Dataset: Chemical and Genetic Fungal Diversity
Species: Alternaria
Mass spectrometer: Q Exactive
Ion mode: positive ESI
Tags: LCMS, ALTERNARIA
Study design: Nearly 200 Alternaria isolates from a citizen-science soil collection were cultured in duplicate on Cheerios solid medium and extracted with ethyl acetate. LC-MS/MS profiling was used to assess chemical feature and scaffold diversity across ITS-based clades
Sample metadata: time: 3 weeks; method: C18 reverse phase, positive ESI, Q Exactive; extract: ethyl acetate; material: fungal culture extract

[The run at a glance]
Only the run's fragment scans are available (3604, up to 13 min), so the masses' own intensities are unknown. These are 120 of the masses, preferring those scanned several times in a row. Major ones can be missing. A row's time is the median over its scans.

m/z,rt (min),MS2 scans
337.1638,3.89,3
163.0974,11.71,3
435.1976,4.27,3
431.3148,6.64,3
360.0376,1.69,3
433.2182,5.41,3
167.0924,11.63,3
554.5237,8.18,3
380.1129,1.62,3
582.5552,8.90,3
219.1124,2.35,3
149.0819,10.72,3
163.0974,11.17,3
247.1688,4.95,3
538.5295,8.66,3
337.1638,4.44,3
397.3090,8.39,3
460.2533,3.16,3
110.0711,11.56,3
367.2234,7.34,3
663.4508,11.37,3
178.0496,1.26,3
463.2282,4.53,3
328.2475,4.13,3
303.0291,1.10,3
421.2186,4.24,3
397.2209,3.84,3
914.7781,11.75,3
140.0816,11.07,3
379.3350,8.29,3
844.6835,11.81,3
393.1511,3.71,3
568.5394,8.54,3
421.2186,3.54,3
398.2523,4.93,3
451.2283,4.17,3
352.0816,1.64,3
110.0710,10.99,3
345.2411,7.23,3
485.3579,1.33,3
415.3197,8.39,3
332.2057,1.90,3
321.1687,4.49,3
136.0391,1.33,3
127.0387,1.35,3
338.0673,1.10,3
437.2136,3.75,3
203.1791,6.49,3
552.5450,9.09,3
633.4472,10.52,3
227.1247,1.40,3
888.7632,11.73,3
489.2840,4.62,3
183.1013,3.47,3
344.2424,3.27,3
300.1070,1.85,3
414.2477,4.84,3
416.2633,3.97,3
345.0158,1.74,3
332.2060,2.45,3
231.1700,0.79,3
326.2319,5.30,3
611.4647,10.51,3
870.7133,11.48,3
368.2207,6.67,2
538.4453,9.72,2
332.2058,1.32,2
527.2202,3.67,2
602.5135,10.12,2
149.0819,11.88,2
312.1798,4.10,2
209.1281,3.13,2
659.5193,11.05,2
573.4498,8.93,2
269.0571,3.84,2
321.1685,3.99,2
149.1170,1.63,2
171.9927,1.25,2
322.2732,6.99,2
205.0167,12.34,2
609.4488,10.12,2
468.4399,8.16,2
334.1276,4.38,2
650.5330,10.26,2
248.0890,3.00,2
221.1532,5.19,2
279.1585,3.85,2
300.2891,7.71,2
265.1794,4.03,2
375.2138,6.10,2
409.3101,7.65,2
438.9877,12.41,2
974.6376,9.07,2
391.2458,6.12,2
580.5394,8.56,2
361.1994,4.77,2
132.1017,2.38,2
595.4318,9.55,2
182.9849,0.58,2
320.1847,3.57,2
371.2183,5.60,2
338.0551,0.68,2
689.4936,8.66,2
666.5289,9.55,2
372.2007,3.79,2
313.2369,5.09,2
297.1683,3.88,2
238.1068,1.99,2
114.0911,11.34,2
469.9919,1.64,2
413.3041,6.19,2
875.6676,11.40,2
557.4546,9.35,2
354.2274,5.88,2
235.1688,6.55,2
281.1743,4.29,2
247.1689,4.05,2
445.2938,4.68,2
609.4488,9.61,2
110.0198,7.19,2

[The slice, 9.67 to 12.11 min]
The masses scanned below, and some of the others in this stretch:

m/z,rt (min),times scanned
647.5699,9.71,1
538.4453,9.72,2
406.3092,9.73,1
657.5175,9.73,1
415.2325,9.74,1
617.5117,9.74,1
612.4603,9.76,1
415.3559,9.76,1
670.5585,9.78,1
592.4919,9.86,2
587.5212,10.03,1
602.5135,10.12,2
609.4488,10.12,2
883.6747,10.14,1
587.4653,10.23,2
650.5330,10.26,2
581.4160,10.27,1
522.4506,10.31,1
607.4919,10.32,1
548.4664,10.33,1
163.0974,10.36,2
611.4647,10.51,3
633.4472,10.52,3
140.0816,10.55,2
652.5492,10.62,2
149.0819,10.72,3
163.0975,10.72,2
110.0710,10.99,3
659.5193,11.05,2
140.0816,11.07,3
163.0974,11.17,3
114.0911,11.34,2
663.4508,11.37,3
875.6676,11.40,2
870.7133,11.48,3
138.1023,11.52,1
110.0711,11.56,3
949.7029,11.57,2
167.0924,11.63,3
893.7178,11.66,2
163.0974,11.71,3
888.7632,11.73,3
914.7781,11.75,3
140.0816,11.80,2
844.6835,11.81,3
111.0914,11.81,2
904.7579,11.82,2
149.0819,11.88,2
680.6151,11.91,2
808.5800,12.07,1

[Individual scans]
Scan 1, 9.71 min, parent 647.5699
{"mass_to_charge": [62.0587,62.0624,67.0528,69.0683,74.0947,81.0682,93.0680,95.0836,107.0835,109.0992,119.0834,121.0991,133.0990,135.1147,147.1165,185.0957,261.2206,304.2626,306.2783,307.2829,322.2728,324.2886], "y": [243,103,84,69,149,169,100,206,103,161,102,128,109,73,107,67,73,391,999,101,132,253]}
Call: Ion formula probably C40H75N2O4+. Another ion of the same compound would help confirm this.
Fragment ions: 185.0957: C13H13O+; 261.2206: C18H29O+; 304.2626: C20H34NO+; 306.2783: C20H36NO+; 322.2728: C20H36NO2+; 324.2886: C20H38NO2+

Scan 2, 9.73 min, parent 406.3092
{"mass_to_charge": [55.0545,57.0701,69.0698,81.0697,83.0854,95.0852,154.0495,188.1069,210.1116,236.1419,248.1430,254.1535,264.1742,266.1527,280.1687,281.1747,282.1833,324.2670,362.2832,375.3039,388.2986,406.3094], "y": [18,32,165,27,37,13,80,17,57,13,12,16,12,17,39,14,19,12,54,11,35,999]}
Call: Ion formula probably C28H40NO+. Another ion of the same compound would help confirm this.
Fragment ions: 55.0545: C4H7+; 57.0701: C4H9+; 69.0698: C5H9+; 81.0697: C6H9+; 83.0854: C6H11+; 95.0852: C7H11+; 188.1069: C12H14NO+; 236.1419: C17H18N+; 248.1430: C18H18N+; 254.1535: C17H20NO+; 264.1742: C19H22N+; 266.1527: C18H20NO+; 280.1687: C19H22NO+; 324.2670: C23H34N+ (loss of C5H6O); 362.2832: C26H36N+ (loss of C2H4O); 388.2986: C28H38N+ (loss of H2O); 406.3094: C28H40NO+ precursor

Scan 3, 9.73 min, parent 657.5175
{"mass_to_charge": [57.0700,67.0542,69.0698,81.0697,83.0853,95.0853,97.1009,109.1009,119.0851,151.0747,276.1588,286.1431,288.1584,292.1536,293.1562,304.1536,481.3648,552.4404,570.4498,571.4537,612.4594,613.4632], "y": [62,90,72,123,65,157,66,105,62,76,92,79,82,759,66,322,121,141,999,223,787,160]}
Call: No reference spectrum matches. Ranked ion formulas (unconfirmed): C40H69N2O5+ 0.26. Mass differences fit C2H7N to 612.4594. By mass alone: 119.0851 C9H11+, 109.1009 C8H13+, 97.1009 C7H13+, 95.0853 C7H11+, 83.0853 C6H11+, 81.0697 C6H9+, 69.0698 C5H9+, 67.0542 C5H7+, 57.0700 C4H9+.

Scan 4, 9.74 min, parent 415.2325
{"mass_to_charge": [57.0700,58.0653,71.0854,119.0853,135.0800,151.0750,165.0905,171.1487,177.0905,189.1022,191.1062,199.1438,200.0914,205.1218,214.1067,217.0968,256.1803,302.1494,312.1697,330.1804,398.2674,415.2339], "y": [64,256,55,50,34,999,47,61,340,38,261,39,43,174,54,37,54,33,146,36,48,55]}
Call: [M+H]+ of C22H30N4O4; a weak lead is Tentoxin, CC(C)CC1NC(=O)C(C)N(C)C(=O)CNC(=O)C(=Cc2ccccc2)N(C)C1=O or something close to it. This scan alone may not settle the call.
Fragment ions: 57.0700: C4H9+; 58.0653: C3H8N+; 71.0854: C5H11+; 119.0853: C9H11+; 151.0750: C9H11O2+; 165.0905: C10H13O2+; 171.1487: C9H19N2O+; 177.0905: C11H13O2+; 191.1062: C12H15O2+; 200.0914: C9H14NO4+; 205.1218: C13H17O2+; 214.1067: C10H16NO4+; 256.1803: C16H22N3+; 312.1697: C18H22N3O2+; 415.2339: C22H31N4O4+ precursor

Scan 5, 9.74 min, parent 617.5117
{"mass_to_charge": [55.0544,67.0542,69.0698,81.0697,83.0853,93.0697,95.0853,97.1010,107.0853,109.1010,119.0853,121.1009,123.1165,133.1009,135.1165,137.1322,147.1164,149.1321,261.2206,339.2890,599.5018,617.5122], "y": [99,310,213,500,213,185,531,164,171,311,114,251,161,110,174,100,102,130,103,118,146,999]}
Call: Ion formula probably C39H69O5+.
Fragment ions: 55.0544: C4H7+; 67.0542: C5H7+; 69.0698: C5H9+; 81.0697: C6H9+; 83.0853: C6H11+; 93.0697: C7H9+; 95.0853: C7H11+; 97.1010: C7H13+; 107.0853: C8H11+; 109.1010: C8H13+; 119.0853: C9H11+; 123.1165: C9H15+; 135.1165: C10H15+; 137.1322: C10H17+; 149.1321: C11H17+; 261.2206: C18H29O+; 339.2890: C21H39O3+; 599.5018: C39H67O4+ (loss of H2O); 617.5122: C39H69O5+ precursor

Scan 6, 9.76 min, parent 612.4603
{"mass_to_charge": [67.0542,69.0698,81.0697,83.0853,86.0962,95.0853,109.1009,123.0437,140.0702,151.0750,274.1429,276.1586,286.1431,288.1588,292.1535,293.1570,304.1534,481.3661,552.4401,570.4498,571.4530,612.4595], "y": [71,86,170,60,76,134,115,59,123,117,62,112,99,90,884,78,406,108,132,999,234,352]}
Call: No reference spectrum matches. Ranked ion formulas (unconfirmed): C38H62NO5+ 0.83. If C38H62NO5+: assigned product ions: 570.4498 C36H60NO4+, 552.4401 C36H58NO3+, 481.3661 C32H49O3+, 304.1534 C17H22NO4+, 292.1535 C16H22NO4+, 288.1588 C17H22NO3+, 286.1431 C17H20NO3+, 276.1586 C16H22NO3+, 274.1429 C16H20NO3+, 151.0750 C9H11O2+, 123.0437 C7H7O2+, 109.1009 C8H13+, 95.0853 C7H11+, 83.0853 C6H11+, 81.0697 C6H9+, 69.0698 C5H9+, 67.0542 C5H7+. Mass differences fit C2H2O to 570.4498, C2H4O2 to 552.4401.

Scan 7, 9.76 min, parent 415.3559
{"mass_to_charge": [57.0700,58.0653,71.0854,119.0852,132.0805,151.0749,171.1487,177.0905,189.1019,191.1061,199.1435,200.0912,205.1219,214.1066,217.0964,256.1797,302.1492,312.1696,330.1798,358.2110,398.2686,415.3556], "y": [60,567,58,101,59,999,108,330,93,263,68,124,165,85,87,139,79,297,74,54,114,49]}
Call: Ion formula probably C28H47O2+. Class: Prenol lipids.
Fragment ions: 57.0700: C4H9+; 71.0854: C5H11+; 119.0852: C9H11+; 151.0749: C9H11O2+; 177.0905: C11H13O2+; 191.1061: C12H15O2+; 205.1219: C13H17O2+; 415.3556: C28H47O2+ precursor
Structure candidates for C28H46O2 [M+H]+, most likely first: 0.10 CC(C)=CCCC(C)CCCC(C)CCCC1(C)CCc2cc(O)c(C)c(C)c2O1; 0.09 CC(=CCCC1(C)CCc2cc(O)c(C)c(C)c2O1)CCCC(C)CCCC(C)C; 0.08 dehydro-gamma-tocopherol, Cc1c(O)cc2c(c1C)OC(C)(CCCC(C)CCCC(C)CCCC(C)C)C=C2; 0.06 CC(=CCCC(C)CCCC1(C)CCc2cc(O)c(C)c(C)c2O1)CCCC(C)C; 0.05 CC(C)=CCCC(C)CCCC(C)CCCC1(C)CCc2c(C)c(O)cc(C)c2O1; 0.62 something else

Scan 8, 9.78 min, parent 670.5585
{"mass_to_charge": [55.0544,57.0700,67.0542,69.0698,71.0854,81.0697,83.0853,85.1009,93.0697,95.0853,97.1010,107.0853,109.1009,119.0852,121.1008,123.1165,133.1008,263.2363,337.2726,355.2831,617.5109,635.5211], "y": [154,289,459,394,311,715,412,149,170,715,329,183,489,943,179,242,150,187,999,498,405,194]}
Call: Ion C39H76NO7+, likely [M+NH4]+ of C39H72O7; structure open.
Fragment ions: 55.0544: C4H7+; 57.0700: C4H9+; 67.0542: C5H7+; 69.0698: C5H9+; 71.0854: C5H11+; 81.0697: C6H9+; 83.0853: C6H11+; 85.1009: C6H13+; 93.0697: C7H9+; 95.0853: C7H11+; 97.1010: C7H13+; 107.0853: C8H11+; 109.1009: C8H13+; 119.0852: C9H11+; 123.1165: C9H15+; 263.2363: C18H31O+; 337.2726: C21H37O3+; 355.2831: C21H39O4+; 617.5109: C39H69O5+ (loss of 2 H2O + NH3); 635.5211: C39H71O6+ (loss of H2O + NH3)

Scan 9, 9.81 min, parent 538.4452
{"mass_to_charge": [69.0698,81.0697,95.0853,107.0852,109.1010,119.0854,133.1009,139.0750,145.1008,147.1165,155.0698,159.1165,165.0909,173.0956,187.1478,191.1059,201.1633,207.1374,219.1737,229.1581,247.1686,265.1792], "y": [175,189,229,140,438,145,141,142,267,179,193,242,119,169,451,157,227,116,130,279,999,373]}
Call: Ion C32H60NO5+, likely [M+NH4]+ of C32H56O5; structure open.
Fragment ions: 69.0698: C5H9+; 81.0697: C6H9+; 95.0853: C7H11+; 107.0852: C8H11+; 109.1010: C8H13+; 119.0854: C9H11+; 139.0750: C8H11O2+; 145.1008: C11H13+; 155.0698: C8H11O3+; 159.1165: C12H15+; 165.0909: C10H13O2+; 173.0956: C12H13O+; 187.1478: C14H19+; 191.1059: C12H15O2+; 201.1633: C15H21+; 207.1374: C13H19O2+; 219.1737: C15H23O+; 229.1581: C16H21O+; 247.1686: C16H23O2+; 265.1792: C16H25O3+

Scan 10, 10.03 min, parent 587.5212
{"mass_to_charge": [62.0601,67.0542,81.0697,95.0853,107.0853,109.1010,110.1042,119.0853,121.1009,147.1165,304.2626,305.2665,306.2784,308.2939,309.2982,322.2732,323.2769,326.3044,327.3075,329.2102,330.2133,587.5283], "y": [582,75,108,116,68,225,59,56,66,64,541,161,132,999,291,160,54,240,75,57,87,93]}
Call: Ion formula probably C38H68NO3+. The selected precursor is its M+1 isotope peak.

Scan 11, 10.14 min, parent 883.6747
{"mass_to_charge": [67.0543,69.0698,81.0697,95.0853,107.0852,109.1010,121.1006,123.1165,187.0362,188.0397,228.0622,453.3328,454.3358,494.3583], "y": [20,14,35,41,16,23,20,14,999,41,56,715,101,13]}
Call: Ion formula probably C56H92NaO6+. Another ion of the same compound would help confirm this.
Fragment ions: 95.0853: C7H11+; 187.0362: C9H8NaO3+; 453.3328: C28H46NaO3+

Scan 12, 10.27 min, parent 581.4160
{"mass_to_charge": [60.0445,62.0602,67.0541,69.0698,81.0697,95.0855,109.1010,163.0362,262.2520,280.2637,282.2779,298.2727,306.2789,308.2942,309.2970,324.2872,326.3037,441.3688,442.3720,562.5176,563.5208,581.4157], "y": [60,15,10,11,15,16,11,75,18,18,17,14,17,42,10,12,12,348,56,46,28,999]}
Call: The ion is C35H58NaO5+. Another ion of the same compound would help confirm this.
Fragment ions: 81.0697: C6H9+; 95.0855: C7H11+; 163.0362: C7H8NaO3+; 441.3688: C28H50NaO2+; 581.4157: C35H58NaO5+ precursor

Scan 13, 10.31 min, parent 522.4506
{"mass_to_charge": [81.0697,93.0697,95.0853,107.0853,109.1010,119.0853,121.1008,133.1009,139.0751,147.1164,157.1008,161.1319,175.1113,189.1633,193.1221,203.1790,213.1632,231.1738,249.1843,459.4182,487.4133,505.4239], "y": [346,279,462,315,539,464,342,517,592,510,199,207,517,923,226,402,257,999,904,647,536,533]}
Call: Ion C32H60NO4+, likely [M+NH4]+ of C32H56O4; structure open.
Fragment ions: 81.0697: C6H9+; 93.0697: C7H9+; 95.0853: C7H11+; 107.0853: C8H11+; 109.1010: C8H13+; 119.0853: C9H11+; 139.0751: C8H11O2+; 157.1008: C12H13+; 161.1319: C12H17+; 175.1113: C12H15O+; 189.1633: C14H21+; 193.1221: C12H17O2+; 203.1790: C15H23+; 213.1632: C16H21+; 231.1738: C16H23O+; 249.1843: C16H25O2+; 459.4182: C31H55O2+ (loss of CH5NO2); 487.4133: C32H55O3+ (loss of H2O + NH3); 505.4239: C32H57O4+ (loss of NH3)

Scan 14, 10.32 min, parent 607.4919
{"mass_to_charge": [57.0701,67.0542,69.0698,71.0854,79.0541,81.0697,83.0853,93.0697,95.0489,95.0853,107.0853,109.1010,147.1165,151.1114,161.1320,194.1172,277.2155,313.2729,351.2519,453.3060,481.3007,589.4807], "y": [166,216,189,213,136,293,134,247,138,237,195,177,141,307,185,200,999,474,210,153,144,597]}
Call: Ion formula probably C37H67O6+.
Fragment ions: 57.0701: C4H9+; 67.0542: C5H7+; 69.0698: C5H9+; 71.0854: C5H11+; 79.0541: C6H7+; 81.0697: C6H9+; 83.0853: C6H11+; 93.0697: C7H9+; 95.0489: C6H7O+; 95.0853: C7H11+; 107.0853: C8H11+; 109.1010: C8H13+; 151.1114: C10H15O+; 161.1320: C12H17+; 277.2155: C18H29O2+; 313.2729: C19H37O3+; 351.2519: C21H35O4+; 589.4807: C37H65O5+ (loss of H2O)

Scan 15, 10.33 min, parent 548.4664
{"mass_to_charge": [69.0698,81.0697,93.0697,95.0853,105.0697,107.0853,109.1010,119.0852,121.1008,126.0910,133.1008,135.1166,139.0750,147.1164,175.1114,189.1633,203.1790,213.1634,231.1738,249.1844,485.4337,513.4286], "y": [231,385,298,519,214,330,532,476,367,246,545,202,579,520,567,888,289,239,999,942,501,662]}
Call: The ion is C34H62NO4+.
Fragment ions: 69.0698: C5H9+; 81.0697: C6H9+; 93.0697: C7H9+; 95.0853: C7H11+; 105.0697: C8H9+; 107.0853: C8H11+; 109.1010: C8H13+; 119.0852: C9H11+; 135.1166: C10H15+; 139.0750: C8H11O2+; 175.1114: C12H15O+; 189.1633: C14H21+; 203.1790: C15H23+; 213.1634: C16H21+; 231.1738: C16H23O+; 249.1844: C16H25O2+; 485.4337: C33H57O2+ (loss of CH5NO2); 513.4286: C34H57O3+ (loss of H2O + NH3)

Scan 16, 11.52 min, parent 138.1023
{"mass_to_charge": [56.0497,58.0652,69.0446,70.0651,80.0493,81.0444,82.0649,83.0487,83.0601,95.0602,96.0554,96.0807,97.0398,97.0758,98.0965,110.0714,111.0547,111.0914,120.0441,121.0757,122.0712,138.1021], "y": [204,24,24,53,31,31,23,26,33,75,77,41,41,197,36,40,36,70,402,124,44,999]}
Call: The ion is C7H12N3+.
Fragment ions: 56.0497: C3H6N+ (loss of C4H6N2); 58.0652: C3H8N+ (loss of C4H4N2); 69.0446: C3H5N2+ (loss of C4H7N); 70.0651: C4H8N+ (loss of C3H4N2); 80.0493: C5H6N+ (loss of C2H6N2); 81.0444: C4H5N2+ (loss of C3H7N); 82.0649: C5H8N+ (loss of C2H4N2); 83.0601: C4H7N2+ (loss of C3H5N); 95.0602: C5H7N2+ (loss of C2H5N); 96.0554: C4H6N3+ (loss of C3H6); 96.0807: C6H10N+ (loss of CH2N2); 97.0758: C5H9N2+ (loss of C2H3N); 98.0965: C6H12N+ (loss of CN2); 110.0714: C5H8N3+ (loss of C2H4); 111.0914: C6H11N2+ (loss of HCN); 121.0757: C7H9N2+ (loss of NH3); 122.0712: C6H8N3+ (loss of CH4); 138.1021: C7H12N3+ precursor

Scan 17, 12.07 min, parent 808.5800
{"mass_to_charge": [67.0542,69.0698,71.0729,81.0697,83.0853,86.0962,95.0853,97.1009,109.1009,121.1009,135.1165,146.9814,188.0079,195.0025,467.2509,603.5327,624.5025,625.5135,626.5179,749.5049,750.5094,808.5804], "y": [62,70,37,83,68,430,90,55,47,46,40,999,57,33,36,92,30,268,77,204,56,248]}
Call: The ion is C44H84NNaO8P+. Class: Glycerophospholipids.
Fragment ions: 67.0542: C5H7+; 69.0698: C5H9+; 81.0697: C6H9+; 83.0853: C6H11+; 86.0962: C5H12N+; 95.0853: C7H11+; 97.1009: C7H13+; 109.1009: C8H13+; 135.1165: C10H15+; 146.9814: C2H5NaO4P+; 188.0079: C4H8NNaO4P+; 808.5804: C44H84NNaO8P+ precursor

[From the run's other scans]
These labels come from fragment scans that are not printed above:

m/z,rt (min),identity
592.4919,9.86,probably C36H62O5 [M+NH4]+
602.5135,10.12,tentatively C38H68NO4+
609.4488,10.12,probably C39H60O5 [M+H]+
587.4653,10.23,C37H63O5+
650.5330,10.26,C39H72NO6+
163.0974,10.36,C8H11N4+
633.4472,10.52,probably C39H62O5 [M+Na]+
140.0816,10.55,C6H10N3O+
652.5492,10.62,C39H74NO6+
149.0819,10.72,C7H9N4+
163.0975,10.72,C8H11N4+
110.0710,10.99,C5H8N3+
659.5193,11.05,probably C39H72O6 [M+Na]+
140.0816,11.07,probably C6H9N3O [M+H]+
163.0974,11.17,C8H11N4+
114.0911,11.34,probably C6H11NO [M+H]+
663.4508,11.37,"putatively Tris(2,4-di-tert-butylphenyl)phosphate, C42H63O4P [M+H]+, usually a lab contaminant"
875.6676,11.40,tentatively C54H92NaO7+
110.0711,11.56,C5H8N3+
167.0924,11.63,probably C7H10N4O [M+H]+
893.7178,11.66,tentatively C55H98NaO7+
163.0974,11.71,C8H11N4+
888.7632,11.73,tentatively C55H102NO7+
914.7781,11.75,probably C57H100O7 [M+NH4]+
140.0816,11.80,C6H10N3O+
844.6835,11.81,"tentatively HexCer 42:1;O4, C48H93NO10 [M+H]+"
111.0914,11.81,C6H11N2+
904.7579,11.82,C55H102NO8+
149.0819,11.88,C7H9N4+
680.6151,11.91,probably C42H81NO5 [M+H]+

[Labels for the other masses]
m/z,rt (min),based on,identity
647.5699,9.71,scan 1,tentatively C40H75N2O4+
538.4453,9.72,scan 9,probably C32H56O5 [M+NH4]+
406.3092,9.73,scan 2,tentatively C28H40NO+
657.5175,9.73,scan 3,not assigned
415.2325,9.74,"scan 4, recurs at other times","tentatively Tentoxin or an isomer, C22H30N4O4 [M+H]+ (perhaps background, or a peak's tail)"
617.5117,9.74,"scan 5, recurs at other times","tentatively C39H69O5+ (perhaps background, or a peak's tail)"
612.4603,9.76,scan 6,not assigned
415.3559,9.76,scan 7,tentatively C28H47O2+
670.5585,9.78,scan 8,probably C39H72O7 [M+NH4]+
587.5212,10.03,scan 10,perhaps an isotope peak of C38H68NO3+
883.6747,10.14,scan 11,tentatively C56H92NaO6+
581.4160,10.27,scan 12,probably C35H58NaO5+
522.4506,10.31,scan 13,probably C32H56O4 [M+NH4]+
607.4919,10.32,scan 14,tentatively C37H67O6+
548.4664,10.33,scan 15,C34H62NO4+
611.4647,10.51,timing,probably [M+H]+ of the molecule that gives 633.4472 (C39H62O5)
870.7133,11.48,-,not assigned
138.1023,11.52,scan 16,C7H12N3+
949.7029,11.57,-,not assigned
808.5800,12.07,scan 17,C44H84NNaO8P+

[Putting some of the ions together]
- At 10.52 min, 2 masses probably come from one molecule, C39H62O5: 633.4472 [M+Na]+ and 611.4647 [M+H]+.